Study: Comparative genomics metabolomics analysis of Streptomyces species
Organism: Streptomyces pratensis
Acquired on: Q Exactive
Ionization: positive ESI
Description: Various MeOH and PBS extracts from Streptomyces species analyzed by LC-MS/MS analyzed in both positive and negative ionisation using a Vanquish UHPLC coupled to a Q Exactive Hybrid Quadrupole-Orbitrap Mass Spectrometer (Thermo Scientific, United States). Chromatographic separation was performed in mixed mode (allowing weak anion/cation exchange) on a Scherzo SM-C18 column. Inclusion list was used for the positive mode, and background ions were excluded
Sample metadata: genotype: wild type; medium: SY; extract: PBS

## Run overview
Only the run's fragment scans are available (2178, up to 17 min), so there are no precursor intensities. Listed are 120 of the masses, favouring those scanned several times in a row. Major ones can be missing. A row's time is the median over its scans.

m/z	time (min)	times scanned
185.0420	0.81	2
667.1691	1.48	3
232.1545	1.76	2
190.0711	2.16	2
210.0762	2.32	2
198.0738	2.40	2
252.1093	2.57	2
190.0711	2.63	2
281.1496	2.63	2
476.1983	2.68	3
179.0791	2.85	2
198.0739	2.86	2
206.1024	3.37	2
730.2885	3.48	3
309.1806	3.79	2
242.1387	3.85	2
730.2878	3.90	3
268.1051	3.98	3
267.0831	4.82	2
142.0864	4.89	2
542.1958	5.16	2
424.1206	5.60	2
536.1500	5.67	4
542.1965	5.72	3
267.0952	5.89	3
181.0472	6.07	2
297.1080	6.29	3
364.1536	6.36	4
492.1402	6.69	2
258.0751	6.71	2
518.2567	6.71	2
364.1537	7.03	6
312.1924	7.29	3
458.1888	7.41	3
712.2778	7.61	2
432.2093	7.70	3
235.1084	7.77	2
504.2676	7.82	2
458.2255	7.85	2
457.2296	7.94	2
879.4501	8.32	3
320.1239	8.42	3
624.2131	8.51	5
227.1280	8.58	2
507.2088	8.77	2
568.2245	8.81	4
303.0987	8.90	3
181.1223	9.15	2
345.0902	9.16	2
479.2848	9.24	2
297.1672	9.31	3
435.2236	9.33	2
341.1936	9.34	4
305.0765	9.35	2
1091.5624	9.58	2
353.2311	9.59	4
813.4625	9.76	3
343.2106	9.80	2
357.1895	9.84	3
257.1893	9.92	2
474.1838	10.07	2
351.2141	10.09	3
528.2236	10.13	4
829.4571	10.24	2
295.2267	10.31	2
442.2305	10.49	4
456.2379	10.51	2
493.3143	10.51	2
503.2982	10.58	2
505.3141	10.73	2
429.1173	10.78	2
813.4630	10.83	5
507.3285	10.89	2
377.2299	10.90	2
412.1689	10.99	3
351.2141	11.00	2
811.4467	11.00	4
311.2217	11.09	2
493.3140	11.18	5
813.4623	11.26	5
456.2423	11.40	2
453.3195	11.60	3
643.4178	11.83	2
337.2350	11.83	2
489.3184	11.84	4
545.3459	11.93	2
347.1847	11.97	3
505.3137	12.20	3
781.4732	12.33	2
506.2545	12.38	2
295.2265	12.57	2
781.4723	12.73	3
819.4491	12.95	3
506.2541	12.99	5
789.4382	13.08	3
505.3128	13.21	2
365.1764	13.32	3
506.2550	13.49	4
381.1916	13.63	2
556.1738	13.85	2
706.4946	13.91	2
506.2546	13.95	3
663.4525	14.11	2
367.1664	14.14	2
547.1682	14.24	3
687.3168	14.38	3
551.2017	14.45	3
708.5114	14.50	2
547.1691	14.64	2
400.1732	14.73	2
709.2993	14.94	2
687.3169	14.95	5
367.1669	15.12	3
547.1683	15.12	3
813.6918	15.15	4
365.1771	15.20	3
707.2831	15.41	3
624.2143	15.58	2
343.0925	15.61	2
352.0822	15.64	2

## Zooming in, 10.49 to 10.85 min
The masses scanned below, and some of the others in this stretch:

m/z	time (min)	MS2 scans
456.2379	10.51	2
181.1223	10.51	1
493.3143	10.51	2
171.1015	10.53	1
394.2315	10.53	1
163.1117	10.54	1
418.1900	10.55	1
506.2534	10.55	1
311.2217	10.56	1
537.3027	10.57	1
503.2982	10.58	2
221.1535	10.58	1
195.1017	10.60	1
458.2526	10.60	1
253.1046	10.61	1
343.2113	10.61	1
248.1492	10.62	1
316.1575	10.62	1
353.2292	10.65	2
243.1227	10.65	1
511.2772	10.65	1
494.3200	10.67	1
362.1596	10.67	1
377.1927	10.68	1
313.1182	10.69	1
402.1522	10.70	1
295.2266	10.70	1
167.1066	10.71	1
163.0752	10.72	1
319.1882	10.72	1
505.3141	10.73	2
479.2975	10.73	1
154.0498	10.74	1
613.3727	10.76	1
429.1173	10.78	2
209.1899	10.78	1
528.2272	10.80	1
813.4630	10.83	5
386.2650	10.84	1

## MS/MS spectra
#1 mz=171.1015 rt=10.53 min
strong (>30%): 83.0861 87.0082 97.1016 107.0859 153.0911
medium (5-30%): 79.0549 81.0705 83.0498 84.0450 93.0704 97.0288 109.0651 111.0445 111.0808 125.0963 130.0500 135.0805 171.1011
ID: Assigned ions: 107.0859 C8H11+, 87.0082 C3H3O3+, 83.0861 C6H11+. The ion is C9H15O3+. Confidence 1.00.

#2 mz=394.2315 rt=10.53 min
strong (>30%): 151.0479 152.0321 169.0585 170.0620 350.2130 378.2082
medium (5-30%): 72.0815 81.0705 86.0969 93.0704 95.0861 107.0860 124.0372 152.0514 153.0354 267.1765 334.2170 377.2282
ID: Peaks explained: 169.0585 C5H10N2NaO3+, 152.0321 C5H7NNaO3+, 151.0479 C5H8N2NaO2+. Ion formula probably C18H33N3NaO5+. Confidence 0.58.

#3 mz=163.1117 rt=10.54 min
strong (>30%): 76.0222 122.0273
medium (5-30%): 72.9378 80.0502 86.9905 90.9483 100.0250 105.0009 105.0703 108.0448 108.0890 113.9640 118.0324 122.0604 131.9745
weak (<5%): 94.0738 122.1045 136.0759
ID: Ion formula probably C11H15O+. Much of the strong signal is not assigned to this ion.

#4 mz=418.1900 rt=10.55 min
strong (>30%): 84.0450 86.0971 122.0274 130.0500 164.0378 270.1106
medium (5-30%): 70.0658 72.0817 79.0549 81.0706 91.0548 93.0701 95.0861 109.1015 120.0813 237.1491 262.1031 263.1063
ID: By mass alone: 130.0500 C5H8NO3+, 120.0813 C8H10N+, 86.0971 C5H12N+, 84.0450 C4H6NO+, 70.0658 C4H8N+. Formula candidates: C19H32NO7S+ 0.12.

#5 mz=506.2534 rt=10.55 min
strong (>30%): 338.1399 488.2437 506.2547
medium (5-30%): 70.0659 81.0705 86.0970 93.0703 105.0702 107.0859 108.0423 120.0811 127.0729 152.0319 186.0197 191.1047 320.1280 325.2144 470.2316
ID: Precursor loses H2O to 488.2437. Fragments: 488.2437 C30H34NO5+, 338.1399 C20H20NO4+. Ion formula probably C30H36NO6+. Confidence 0.56.

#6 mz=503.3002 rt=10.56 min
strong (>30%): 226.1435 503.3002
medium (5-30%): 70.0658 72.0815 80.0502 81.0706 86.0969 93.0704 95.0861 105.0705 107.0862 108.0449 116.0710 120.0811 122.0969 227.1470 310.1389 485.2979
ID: By mass alone: 122.0969 C8H12N+, 120.0811 C8H10N+, 108.0449 C6H6NO+, 86.0969 C5H12N+, 72.0815 C4H10N+.

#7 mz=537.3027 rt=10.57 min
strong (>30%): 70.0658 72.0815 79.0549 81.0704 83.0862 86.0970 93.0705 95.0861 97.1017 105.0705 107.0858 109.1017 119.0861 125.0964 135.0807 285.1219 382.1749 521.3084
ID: By mass alone: 119.0861 C9H11+, 93.0705 C7H9+, 86.0970 C5H12N+, 81.0704 C6H9+, 70.0658 C4H8N+. Formula candidates: C24H45N2O11+ 0.18.

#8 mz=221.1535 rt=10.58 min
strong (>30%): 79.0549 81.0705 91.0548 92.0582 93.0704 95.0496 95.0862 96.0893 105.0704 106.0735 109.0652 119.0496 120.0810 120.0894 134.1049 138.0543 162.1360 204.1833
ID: By mass alone: 109.0652 C7H9O+, 105.0704 C8H9+, 95.0862 C7H11+, 91.0548 C7H7+, 81.0705 C6H9+.

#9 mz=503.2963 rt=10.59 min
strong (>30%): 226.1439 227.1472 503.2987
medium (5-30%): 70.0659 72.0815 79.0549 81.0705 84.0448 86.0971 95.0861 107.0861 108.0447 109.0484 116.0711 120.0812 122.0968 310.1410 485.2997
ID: By mass alone: 120.0812 C8H10N+, 108.0447 C6H6NO+, 86.0971 C5H12N+, 81.0705 C6H9+, 72.0815 C4H10N+.

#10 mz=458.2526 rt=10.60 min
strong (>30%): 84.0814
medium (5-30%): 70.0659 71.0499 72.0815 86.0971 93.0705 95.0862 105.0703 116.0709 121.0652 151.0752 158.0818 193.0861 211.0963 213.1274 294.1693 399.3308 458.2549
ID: By mass alone: 116.0709 C5H10NO2+, 105.0703 C8H9+, 86.0971 C5H12N+, 84.0814 C5H10N+, 72.0815 C4H10N+. Formula candidates: C26H36NO6+ 0.13.

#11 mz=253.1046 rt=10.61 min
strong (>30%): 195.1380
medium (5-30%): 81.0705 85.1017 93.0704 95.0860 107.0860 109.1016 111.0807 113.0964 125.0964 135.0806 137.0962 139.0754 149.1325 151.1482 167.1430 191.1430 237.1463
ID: Ion formula probably C11H18NaO5+. This ion alone may not settle the call. Much of the strong signal is not assigned to this ion.

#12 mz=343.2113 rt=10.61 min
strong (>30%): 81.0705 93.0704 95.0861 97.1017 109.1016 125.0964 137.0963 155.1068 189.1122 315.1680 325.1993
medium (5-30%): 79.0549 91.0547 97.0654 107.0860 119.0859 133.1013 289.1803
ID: Peaks explained: 189.1122 C9H17O4+, 125.0964 C8H13O+, 109.1016 C8H13+, 95.0861 C7H11+. The ion is best explained as C18H31O6+.

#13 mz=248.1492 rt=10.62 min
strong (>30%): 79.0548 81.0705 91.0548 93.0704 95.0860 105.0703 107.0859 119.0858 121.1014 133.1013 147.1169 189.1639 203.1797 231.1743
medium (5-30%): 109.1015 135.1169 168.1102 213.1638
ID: Ion formula probably C11H22NO5+. This spectrum alone may not be enough to confirm it. Confidence 0.58.

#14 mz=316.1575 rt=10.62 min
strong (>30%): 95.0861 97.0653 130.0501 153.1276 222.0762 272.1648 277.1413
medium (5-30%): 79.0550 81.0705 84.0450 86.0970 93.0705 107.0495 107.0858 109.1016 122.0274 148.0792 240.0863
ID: Fragment formulas: 153.1276 C10H17O+, 130.0501 C5H8NO3+, 97.0653 C6H9O+. Ion formula probably C15H26NO4S+. Confidence 0.57.

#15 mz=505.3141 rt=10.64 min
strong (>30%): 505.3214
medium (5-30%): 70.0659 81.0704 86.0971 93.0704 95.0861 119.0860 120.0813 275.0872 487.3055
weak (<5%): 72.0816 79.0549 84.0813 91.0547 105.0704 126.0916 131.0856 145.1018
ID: Precursor loses H2O to 487.3055. By mass alone: 120.0813 C8H10N+, 95.0861 C7H11+, 93.0704 C7H9+, 86.0971 C5H12N+, 81.0704 C6H9+.

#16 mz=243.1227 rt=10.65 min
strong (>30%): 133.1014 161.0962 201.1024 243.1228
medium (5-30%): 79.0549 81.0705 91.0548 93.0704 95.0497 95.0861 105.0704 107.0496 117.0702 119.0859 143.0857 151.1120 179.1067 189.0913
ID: Precursor loses 3 H2O to 189.0913, CH2O2 + H2O to 179.1067, C6H10O5 to 81.0705. Peaks explained: 161.0962 C11H13O+, 133.1014 C10H13+, 91.0548 C7H7+. The ion is C12H19O5+. Confidence 1.00.

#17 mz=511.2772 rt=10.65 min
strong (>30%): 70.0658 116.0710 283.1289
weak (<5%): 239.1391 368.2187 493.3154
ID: By mass alone: 116.0710 C5H10NO2+, 70.0658 C4H8N+.

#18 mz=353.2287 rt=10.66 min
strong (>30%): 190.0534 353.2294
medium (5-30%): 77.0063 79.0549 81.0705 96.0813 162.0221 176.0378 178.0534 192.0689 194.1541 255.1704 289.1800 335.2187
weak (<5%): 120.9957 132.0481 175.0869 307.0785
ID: Precursor loses H2O to 335.2187. By mass alone: 96.0813 C6H10N+, 81.0705 C6H9+, 79.0549 C6H7+.

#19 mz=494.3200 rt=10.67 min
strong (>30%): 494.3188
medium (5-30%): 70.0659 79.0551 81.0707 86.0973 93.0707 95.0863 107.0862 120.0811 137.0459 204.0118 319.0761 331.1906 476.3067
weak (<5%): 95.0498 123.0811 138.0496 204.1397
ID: By mass alone: 137.0459 C5H5N4O+, 123.0811 C8H11O+, 120.0811 C8H10N+, 107.0862 C8H11+, 95.0498 C6H7O+.

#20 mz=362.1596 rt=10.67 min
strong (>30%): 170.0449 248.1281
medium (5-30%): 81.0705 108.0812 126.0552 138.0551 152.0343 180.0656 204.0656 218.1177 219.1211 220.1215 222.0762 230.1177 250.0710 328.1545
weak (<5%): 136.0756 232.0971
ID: Assigned product ions: 248.1281 C14H18NO3+, 222.0762 C11H12NO4+, 170.0449 C7H8NO4+. The ion is C19H24NO6+. Confidence 0.93.

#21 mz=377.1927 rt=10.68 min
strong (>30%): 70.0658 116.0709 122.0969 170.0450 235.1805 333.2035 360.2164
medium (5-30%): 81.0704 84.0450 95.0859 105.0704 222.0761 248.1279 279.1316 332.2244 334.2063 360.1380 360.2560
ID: Precursor loses CO2 to 333.2035. By mass alone: 122.0969 C8H12N+, 116.0709 C5H10NO2+, 84.0450 C4H6NO+, 81.0704 C6H9+, 70.0658 C4H8N+.

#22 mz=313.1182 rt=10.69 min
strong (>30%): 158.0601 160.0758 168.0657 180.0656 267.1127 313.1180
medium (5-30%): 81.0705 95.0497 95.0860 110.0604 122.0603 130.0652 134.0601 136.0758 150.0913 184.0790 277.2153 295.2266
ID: Fragments: 267.1127 C16H15N2O2+, 158.0601 C10H8NO+. Ion C17H17N2O4+, likely [M+H]+ of C17H16N2O4; structure open. Confidence 0.82.

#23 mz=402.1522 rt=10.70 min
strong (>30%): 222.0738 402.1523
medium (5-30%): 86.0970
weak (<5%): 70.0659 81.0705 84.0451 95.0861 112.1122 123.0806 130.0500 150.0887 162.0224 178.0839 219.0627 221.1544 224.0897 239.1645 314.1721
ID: Ion formula probably C19H25NNaO7+. This ion alone may not settle the call. Confidence 0.74.

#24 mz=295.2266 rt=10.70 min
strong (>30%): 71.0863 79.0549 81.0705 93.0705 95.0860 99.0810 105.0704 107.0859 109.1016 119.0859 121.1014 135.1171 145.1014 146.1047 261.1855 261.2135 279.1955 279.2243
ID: By mass alone: 107.0859 C8H11+, 99.0810 C6H11O+, 95.0860 C7H11+, 93.0705 C7H9+, 81.0705 C6H9+.

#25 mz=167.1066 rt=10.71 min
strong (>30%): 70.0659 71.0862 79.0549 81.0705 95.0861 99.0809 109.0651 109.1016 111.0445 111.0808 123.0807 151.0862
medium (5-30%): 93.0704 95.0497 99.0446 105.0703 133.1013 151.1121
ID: Precursor loses C4H8 to 111.0445, C5H8 to 99.0446. By mass alone: 111.0808 C7H11O+, 109.1016 C8H13+, 109.0651 C7H9O+, 95.0861 C7H11+, 81.0705 C6H9+.

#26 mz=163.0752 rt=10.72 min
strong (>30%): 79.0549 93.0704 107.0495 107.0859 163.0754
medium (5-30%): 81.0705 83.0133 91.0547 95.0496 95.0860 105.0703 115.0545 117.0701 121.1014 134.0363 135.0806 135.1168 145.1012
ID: Fragments: 107.0859 C8H11+, 79.0549 C6H7+. The ion is C10H11O2+. Confidence 1.00.

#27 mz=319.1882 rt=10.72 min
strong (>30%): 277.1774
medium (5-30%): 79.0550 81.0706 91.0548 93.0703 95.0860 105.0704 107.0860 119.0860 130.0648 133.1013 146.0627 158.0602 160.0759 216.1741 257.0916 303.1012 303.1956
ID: Precursor loses C2H2O to 277.1774. By mass alone: 107.0860 C8H11+, 105.0704 C8H9+, 95.0860 C7H11+, 93.0703 C7H9+, 81.0706 C6H9+.

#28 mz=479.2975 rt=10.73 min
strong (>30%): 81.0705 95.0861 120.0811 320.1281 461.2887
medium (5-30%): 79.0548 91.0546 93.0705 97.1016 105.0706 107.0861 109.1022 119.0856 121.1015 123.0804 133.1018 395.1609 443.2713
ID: Precursor loses H2O to 461.2887. By mass alone: 120.0811 C8H10N+, 97.1016 C7H13+, 95.0861 C7H11+, 93.0705 C7H9+, 81.0705 C6H9+.

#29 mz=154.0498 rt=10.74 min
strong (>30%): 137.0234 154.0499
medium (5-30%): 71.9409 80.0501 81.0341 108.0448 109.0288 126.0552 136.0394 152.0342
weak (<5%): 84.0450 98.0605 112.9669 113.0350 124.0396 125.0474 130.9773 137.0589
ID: Fragments: 137.0234 C7H5O3+, 126.0552 C6H8NO2+, 109.0288 C6H5O2+, 108.0448 C6H6NO+, 81.0341 C5H5O+, 80.0501 C5H6N+. Ion C7H8NO3+, likely [M+H]+ of C7H7NO3; structure open. Confidence 0.75.

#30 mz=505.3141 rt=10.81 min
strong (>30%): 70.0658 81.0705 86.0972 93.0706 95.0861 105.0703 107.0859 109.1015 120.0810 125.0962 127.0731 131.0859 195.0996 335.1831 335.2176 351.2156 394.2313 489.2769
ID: By mass alone: 120.0810 C8H10N+, 107.0859 C8H11+, 95.0861 C7H11+, 86.0972 C5H12N+, 81.0705 C6H9+.

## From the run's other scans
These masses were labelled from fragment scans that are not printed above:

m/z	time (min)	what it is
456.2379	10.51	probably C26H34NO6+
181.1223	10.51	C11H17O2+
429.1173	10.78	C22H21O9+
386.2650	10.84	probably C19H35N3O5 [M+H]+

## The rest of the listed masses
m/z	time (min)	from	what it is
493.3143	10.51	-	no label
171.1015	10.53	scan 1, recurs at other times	C9H15O3+ (perhaps background, or a peak's tail)
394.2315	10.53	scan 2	tentatively C18H33N3NaO5+
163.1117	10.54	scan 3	tentatively C11H15O+ (the spectrum may be mixed)
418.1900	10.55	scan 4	no label
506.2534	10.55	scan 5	tentatively C30H36NO6+
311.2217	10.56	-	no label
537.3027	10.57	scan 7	no label
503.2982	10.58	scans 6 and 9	no label
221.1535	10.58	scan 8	no label
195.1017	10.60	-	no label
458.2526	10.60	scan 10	no label
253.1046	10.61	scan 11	tentatively C11H18NaO5+ (the spectrum may be mixed)
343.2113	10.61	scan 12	C18H31O6+
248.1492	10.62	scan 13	tentatively C11H22NO5+
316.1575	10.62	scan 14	tentatively C15H26NO4S+
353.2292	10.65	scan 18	no label
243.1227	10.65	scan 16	C12H19O5+
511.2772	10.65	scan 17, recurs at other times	no label (perhaps background, or a peak's tail)
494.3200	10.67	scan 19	no label
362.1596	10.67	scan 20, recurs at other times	C19H24NO6+ (perhaps background, or a peak's tail)
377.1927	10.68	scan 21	no label
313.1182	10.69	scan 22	probably C17H16N2O4 [M+H]+
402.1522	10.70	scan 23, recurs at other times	tentatively C19H25NNaO7+ (perhaps background, or a peak's tail)
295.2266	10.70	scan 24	no label
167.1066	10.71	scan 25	no label
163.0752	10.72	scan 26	C10H11O2+
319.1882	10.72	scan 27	no label
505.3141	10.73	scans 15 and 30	no label
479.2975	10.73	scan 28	no label
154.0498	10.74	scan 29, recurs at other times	probably C7H7NO3 [M+H]+ (perhaps background, or a peak's tail)
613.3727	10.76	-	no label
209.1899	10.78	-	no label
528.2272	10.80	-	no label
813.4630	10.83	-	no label